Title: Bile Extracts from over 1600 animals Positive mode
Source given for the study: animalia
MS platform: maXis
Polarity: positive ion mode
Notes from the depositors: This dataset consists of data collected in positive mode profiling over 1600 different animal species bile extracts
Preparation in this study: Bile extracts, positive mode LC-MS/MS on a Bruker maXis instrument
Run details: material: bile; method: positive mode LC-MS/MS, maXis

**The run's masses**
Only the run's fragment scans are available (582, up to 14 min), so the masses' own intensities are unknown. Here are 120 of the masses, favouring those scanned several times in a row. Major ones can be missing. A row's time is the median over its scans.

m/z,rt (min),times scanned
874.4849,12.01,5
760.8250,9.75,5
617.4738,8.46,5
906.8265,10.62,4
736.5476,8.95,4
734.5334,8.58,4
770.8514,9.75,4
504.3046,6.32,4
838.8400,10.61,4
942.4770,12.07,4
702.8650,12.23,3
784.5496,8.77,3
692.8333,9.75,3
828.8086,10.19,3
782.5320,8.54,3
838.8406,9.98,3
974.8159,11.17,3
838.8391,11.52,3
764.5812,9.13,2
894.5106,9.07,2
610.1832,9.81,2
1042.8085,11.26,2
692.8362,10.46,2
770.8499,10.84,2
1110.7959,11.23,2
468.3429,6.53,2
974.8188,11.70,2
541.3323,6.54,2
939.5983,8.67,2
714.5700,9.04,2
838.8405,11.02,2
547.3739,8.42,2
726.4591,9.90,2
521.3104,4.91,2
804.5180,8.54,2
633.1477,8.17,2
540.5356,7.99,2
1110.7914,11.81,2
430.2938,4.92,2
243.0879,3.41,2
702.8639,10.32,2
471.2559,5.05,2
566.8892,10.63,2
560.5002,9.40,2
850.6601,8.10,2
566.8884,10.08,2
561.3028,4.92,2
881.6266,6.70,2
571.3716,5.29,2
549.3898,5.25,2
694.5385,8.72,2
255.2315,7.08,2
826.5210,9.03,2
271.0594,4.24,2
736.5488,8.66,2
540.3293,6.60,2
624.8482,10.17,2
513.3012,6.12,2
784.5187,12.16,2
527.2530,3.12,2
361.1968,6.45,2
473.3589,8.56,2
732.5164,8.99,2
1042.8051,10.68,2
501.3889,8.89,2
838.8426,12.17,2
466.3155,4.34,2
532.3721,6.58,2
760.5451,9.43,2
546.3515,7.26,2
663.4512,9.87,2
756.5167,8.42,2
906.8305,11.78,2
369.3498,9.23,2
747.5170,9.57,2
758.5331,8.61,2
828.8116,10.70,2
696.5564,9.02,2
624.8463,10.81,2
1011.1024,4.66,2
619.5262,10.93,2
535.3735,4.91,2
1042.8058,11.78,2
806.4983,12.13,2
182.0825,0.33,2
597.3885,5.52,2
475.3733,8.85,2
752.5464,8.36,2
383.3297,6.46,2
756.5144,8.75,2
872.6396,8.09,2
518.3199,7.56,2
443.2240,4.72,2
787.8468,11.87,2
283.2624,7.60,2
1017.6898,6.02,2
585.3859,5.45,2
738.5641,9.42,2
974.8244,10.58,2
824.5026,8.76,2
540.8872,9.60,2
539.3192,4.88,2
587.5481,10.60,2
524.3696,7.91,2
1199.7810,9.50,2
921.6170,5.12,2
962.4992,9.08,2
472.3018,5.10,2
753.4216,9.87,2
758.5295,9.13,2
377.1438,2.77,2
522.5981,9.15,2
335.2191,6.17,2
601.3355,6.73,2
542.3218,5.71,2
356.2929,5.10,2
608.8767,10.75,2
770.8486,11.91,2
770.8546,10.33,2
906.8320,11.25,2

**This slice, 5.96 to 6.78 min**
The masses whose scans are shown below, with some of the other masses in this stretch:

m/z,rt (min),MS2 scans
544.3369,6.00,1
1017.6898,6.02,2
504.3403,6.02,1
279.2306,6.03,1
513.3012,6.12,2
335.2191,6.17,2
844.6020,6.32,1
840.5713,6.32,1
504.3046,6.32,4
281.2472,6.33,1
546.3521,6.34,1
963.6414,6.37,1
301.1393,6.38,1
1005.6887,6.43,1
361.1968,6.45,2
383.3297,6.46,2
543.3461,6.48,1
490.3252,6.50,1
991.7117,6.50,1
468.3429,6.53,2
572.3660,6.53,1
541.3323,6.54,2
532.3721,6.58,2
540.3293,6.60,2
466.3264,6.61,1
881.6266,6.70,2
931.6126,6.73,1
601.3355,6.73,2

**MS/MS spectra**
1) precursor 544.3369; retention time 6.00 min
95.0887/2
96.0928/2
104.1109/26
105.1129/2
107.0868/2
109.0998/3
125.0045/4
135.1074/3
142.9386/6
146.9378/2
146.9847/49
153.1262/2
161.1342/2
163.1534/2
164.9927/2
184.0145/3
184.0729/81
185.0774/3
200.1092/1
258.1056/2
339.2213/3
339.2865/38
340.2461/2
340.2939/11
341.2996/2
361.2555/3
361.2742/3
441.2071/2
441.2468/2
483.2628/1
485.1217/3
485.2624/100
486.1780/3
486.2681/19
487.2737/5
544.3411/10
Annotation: Best ion formula, uncertain: C26H52NNaO7P+. Class: Glycerophospholipids. This scan alone may not settle the call.
Assigned peaks:
  146.9847 = C4H4O4P+
  339.2865 = C19H40NaO3+
  544.3411 = precursor

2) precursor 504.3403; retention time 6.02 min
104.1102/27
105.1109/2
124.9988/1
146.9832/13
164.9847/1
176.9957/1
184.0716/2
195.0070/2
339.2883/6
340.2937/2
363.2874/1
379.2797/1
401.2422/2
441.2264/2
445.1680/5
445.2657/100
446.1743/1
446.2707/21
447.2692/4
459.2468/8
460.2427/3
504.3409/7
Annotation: Best ion formula, uncertain: C24H52NNaO6P+. This scan alone may not settle the call.

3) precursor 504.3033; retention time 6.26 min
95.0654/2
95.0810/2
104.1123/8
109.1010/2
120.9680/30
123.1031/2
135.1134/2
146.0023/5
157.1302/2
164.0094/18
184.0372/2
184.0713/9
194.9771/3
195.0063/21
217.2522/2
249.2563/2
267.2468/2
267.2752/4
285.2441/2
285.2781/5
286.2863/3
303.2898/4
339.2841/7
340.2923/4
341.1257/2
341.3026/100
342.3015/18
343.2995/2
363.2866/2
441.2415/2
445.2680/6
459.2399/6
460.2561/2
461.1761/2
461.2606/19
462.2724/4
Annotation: Ion formula C23H48NNaO7P+; adduct and structure open.

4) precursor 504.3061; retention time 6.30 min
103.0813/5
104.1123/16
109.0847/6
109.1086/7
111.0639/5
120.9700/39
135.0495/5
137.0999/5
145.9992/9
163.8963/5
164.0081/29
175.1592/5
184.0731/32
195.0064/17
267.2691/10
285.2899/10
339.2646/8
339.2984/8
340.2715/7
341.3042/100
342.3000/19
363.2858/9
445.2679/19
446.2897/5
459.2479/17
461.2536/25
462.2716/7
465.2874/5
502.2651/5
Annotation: Best ion formula, uncertain: C23H48NNaO7P+. Class: Glycerophospholipids.
Assigned peaks:
  120.9700 = C2H2O4P+
  145.9992 = C2H6NNaO3P+
  164.0081 = C2H8NNaO4P+
  267.2691 = C18H35O+
  341.3042 = C21H41O3+
  342.3000 = C20H40NO3+
  445.2679 = C21H43NaO6P+ loss of C2H5NO
  459.2479 = C21H41NaO7P+ loss of C2H7N

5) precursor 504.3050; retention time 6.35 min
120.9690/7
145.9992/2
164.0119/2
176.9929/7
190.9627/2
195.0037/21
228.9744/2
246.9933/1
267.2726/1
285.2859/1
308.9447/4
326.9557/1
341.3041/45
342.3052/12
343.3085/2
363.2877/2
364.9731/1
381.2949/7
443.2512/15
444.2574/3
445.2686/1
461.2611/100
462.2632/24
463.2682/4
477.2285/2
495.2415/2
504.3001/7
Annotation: Tentatively the lipid LPE 18:0 (C23H48NO7P, [M+Na]+).

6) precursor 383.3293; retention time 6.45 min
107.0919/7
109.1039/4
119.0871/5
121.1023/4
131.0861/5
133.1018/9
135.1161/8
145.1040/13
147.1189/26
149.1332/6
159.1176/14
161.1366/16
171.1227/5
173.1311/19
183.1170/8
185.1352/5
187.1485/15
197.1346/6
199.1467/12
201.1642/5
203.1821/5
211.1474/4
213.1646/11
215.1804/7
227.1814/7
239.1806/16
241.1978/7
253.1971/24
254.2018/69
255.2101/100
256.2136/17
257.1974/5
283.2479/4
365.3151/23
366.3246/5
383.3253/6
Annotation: Ion formula C27H43O+; adduct and structure open. Class: Steroids and steroid derivatives.
Assigned peaks:
  119.0871 = C9H11+
  131.0861 = C10H11+
  133.1018 = C10H13+
  147.1189 = C11H15+
  149.1332 = C11H17+
  159.1176 = C12H15+
  183.1170 = C14H15+
  187.1485 = C14H19+
  197.1346 = C15H17+
  201.1642 = C15H21+
  213.1646 = C16H21+
  215.1804 = C16H23+
  227.1814 = C17H23+
  239.1806 = C18H23+
  241.1978 = C18H25+
  253.1971 = C19H25+
  255.2101 = C19H27+

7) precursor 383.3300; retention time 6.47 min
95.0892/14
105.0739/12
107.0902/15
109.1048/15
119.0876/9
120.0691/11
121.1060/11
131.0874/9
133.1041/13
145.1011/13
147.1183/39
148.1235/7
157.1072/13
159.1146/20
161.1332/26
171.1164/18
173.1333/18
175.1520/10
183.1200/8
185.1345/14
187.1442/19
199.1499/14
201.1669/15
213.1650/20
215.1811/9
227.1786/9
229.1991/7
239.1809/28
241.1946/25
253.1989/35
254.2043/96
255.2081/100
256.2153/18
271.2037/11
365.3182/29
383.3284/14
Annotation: Ion formula C27H43O+; adduct and structure open.

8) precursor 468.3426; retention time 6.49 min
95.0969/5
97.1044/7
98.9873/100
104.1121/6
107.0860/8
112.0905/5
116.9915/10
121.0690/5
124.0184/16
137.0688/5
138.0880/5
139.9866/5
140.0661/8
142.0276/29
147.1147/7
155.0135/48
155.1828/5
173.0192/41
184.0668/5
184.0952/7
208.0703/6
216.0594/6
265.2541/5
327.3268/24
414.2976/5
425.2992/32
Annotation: Likely the lipid LPE O-18:0 (C23H50NO6P, [M+H]+).
Assigned peaks:
  107.0860 = C8H11+
  142.0276 = C2H9NO4P+
  327.3268 = C21H43O2+
  414.2976 = C19H45NO6P+ loss of C4H6

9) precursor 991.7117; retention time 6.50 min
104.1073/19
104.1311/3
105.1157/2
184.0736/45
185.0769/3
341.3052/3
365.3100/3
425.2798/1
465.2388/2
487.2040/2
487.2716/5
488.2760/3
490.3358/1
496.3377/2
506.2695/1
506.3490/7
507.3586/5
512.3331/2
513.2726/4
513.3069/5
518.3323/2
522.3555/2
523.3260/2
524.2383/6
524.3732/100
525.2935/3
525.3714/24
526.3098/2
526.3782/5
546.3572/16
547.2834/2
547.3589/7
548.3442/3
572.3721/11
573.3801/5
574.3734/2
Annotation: Best ion formula, uncertain: C56H100N2O10P+. Another ion of the same compound would help confirm this. Much of the strong signal is not assigned to this ion.

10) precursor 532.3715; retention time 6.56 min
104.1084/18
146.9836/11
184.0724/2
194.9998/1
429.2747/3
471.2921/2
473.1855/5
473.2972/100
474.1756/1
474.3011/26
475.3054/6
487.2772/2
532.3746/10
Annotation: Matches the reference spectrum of LPC O-18:0: C26H56NO6P, ion [M+Na]+. Class: ether lysophosphatidylcholine.
Assigned peaks:
  104.1084 = C5H14NO+
  146.9836 = C2H5NaO4P+
  429.2747 = C21H43NaO5P+

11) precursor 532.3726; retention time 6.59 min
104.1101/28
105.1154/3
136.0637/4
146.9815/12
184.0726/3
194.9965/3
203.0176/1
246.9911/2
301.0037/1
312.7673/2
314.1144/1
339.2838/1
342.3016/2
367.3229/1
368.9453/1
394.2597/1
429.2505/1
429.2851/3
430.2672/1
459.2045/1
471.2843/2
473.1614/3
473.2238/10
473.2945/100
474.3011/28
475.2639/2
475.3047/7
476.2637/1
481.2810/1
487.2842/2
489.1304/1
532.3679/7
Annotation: Ion formula C26H56NNaO6P+; adduct and structure open. This scan alone may not settle the call. Much of the strong signal is not assigned to this ion.

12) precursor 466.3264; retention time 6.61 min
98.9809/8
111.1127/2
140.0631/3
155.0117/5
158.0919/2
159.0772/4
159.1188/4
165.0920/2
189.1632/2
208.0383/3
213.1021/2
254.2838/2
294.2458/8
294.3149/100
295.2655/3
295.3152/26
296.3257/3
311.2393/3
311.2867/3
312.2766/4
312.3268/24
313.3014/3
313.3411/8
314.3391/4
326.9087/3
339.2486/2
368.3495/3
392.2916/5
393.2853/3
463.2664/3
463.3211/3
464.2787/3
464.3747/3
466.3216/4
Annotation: C23H49NO6P+; most likely C23H48NO6P as [M+H]+. No structure assigned. Class: Glycerophospholipids.
Assigned peaks:
  155.0117 = C3H8O5P+
  159.1188 = C12H15+
  294.3149 = C20H40N+
  312.3268 = C20H42NO+
  392.2916 = C20H43NO4P+ loss of C3H6O2
Candidates for C23H48NO6P [M+H]+, with the chance of each:
  CCCCCCCCC=CCCCCCCCCNCCOP(=O)(O)OCC(O)CO (in silico) 0.09
  none of these 0.91

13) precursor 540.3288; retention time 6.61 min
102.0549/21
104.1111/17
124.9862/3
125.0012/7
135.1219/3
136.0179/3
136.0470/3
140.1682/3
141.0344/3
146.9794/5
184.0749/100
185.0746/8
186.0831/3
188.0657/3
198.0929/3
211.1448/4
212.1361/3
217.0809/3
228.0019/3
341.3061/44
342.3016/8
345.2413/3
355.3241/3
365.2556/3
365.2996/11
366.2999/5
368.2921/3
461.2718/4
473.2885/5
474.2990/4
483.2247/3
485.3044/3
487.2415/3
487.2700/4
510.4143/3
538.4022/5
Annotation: Best ion formula, uncertain: C25H51NO9P+. Class: Glycerophospholipids.
Assigned peaks:
  102.0549 = C4H8NO2+
  125.0012 = C2H6O4P+
  184.0749 = C5H15NO4P+
  341.3061 = C21H41O3+
  342.3016 = C20H40NO3+
  366.2999 = C22H40NO3+
  461.2718 = C23H42O7P+
  473.2885 = C21H46O9P+ loss of C4H5N

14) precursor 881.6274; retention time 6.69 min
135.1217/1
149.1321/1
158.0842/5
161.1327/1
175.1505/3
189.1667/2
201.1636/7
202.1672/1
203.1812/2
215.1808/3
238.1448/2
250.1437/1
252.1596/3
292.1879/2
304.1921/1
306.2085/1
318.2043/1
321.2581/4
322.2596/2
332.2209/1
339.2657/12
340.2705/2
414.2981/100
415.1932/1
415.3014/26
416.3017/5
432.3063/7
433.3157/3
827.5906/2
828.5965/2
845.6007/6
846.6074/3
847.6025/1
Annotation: [M+H]+ of C52H84N2O9; best candidate, uncertain: CC(CCC(=O)NCC(=O)OC1CCC2(C)C(C1)CC(O)C1C2CCC2(C)C(C(C)CCC(=O)NCC(=O)O)CCC12)C1CCC2C3C(O)CC4CC(O)CCC4(C)C3CCC12C. Class: Steroids and steroid derivatives.
Assigned peaks:
  201.1636 = C15H21+
  321.2581 = C24H33+
  339.2657 = C19H35N2O3+
Candidates for C52H84N2O9 [M+H]+, with the chance of each:
  CC(CCC(=O)NCC(=O)OC1CCC2(C)C(C1)CC(O)C1C2CCC2(C)C(C(C)CCC(=O)NCC(=O)O)CCC12)C1CCC2C3C(O)CC4CC(O)CCC4(C)C3CCC12C 0.52
  CC(CCC(=O)NCC(=O)O)C1CCC2C3C(O)CC4CC(OC(=O)CNC(=O)CCC(C)C5CCC6C7CCC8CC(O)CCC8(C)C7CC(O)C56C)CCC4(C)C3CCC12C 0.10
  CC(CCC(=O)NCC(=O)OC1CCC2(C)C(CCC3C2CC(O)C2(C)C(C(C)CCC(=O)NCC(=O)O)CCC32)C1)C1CCC2C3CCC4CC(O)CCC4(C)C3CC(O)C12C 0.03
  none of these 0.35

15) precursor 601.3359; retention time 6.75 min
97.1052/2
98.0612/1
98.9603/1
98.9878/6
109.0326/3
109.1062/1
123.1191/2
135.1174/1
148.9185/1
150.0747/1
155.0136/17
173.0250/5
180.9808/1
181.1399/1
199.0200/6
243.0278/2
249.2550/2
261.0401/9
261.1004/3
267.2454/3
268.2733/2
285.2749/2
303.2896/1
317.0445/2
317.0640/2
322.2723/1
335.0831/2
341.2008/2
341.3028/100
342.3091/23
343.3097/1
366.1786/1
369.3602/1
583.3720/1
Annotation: Best ion formula, uncertain: C27H54O12P+. This scan alone may not settle the call.

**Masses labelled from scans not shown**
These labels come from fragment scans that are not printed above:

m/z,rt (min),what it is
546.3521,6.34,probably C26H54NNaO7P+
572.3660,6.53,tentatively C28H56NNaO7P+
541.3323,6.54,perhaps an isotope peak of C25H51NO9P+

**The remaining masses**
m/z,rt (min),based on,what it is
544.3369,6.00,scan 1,tentatively C26H52NNaO7P+
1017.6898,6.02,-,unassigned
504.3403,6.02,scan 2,tentatively C24H52NNaO6P+
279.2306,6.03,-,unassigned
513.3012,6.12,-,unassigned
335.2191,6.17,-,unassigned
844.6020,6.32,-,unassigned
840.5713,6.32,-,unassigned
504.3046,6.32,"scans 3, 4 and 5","tentatively LPE 18:0, C23H48NO7P [M+Na]+"
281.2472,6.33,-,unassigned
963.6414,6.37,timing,probably [2M+H]+ of the molecule that gives 504.3046 (tentatively LPE 18:0)
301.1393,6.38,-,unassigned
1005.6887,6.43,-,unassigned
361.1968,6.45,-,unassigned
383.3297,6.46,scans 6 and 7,C27H43O+
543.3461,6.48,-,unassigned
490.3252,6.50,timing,probably [M+Na]+ of the molecule that gives 468.3429 (likely LPE O-18:0)
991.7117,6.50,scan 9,tentatively C56H100N2O10P+ (the spectrum may be mixed)
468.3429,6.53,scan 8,"likely LPE O-18:0, C23H50NO6P [M+H]+"
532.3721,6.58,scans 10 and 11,"putatively LPC O-18:0, C26H56NO6P [M+Na]+"
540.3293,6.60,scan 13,tentatively C25H51NO9P+
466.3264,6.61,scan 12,probably C23H48NO6P [M+H]+
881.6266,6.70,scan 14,"tentatively CC(CCC(=O)NCC(=O)OC1CCC2(C)C(C1)CC(O)C1C2CCC2(C)C(C(C)CCC(=O)NCC(=O)O)CCC12)C1CCC2C3C(O)CC4CC(O)CCC4(C)C3CCC12C, C52H84N2O9 [M+H]+"
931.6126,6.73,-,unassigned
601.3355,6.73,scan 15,tentatively C27H54O12P+

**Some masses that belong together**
- At 6.32 min, 2 masses probably come from one molecule, tentatively LPE 18:0 (C23H48NO7P): 504.3046 [M+Na]+ and 963.6414 [2M+H]+.
- At 6.53 min, 2 masses probably come from one molecule, likely LPE O-18:0 (C23H50NO6P): 468.3429 [M+H]+ and 490.3252 [M+Na]+.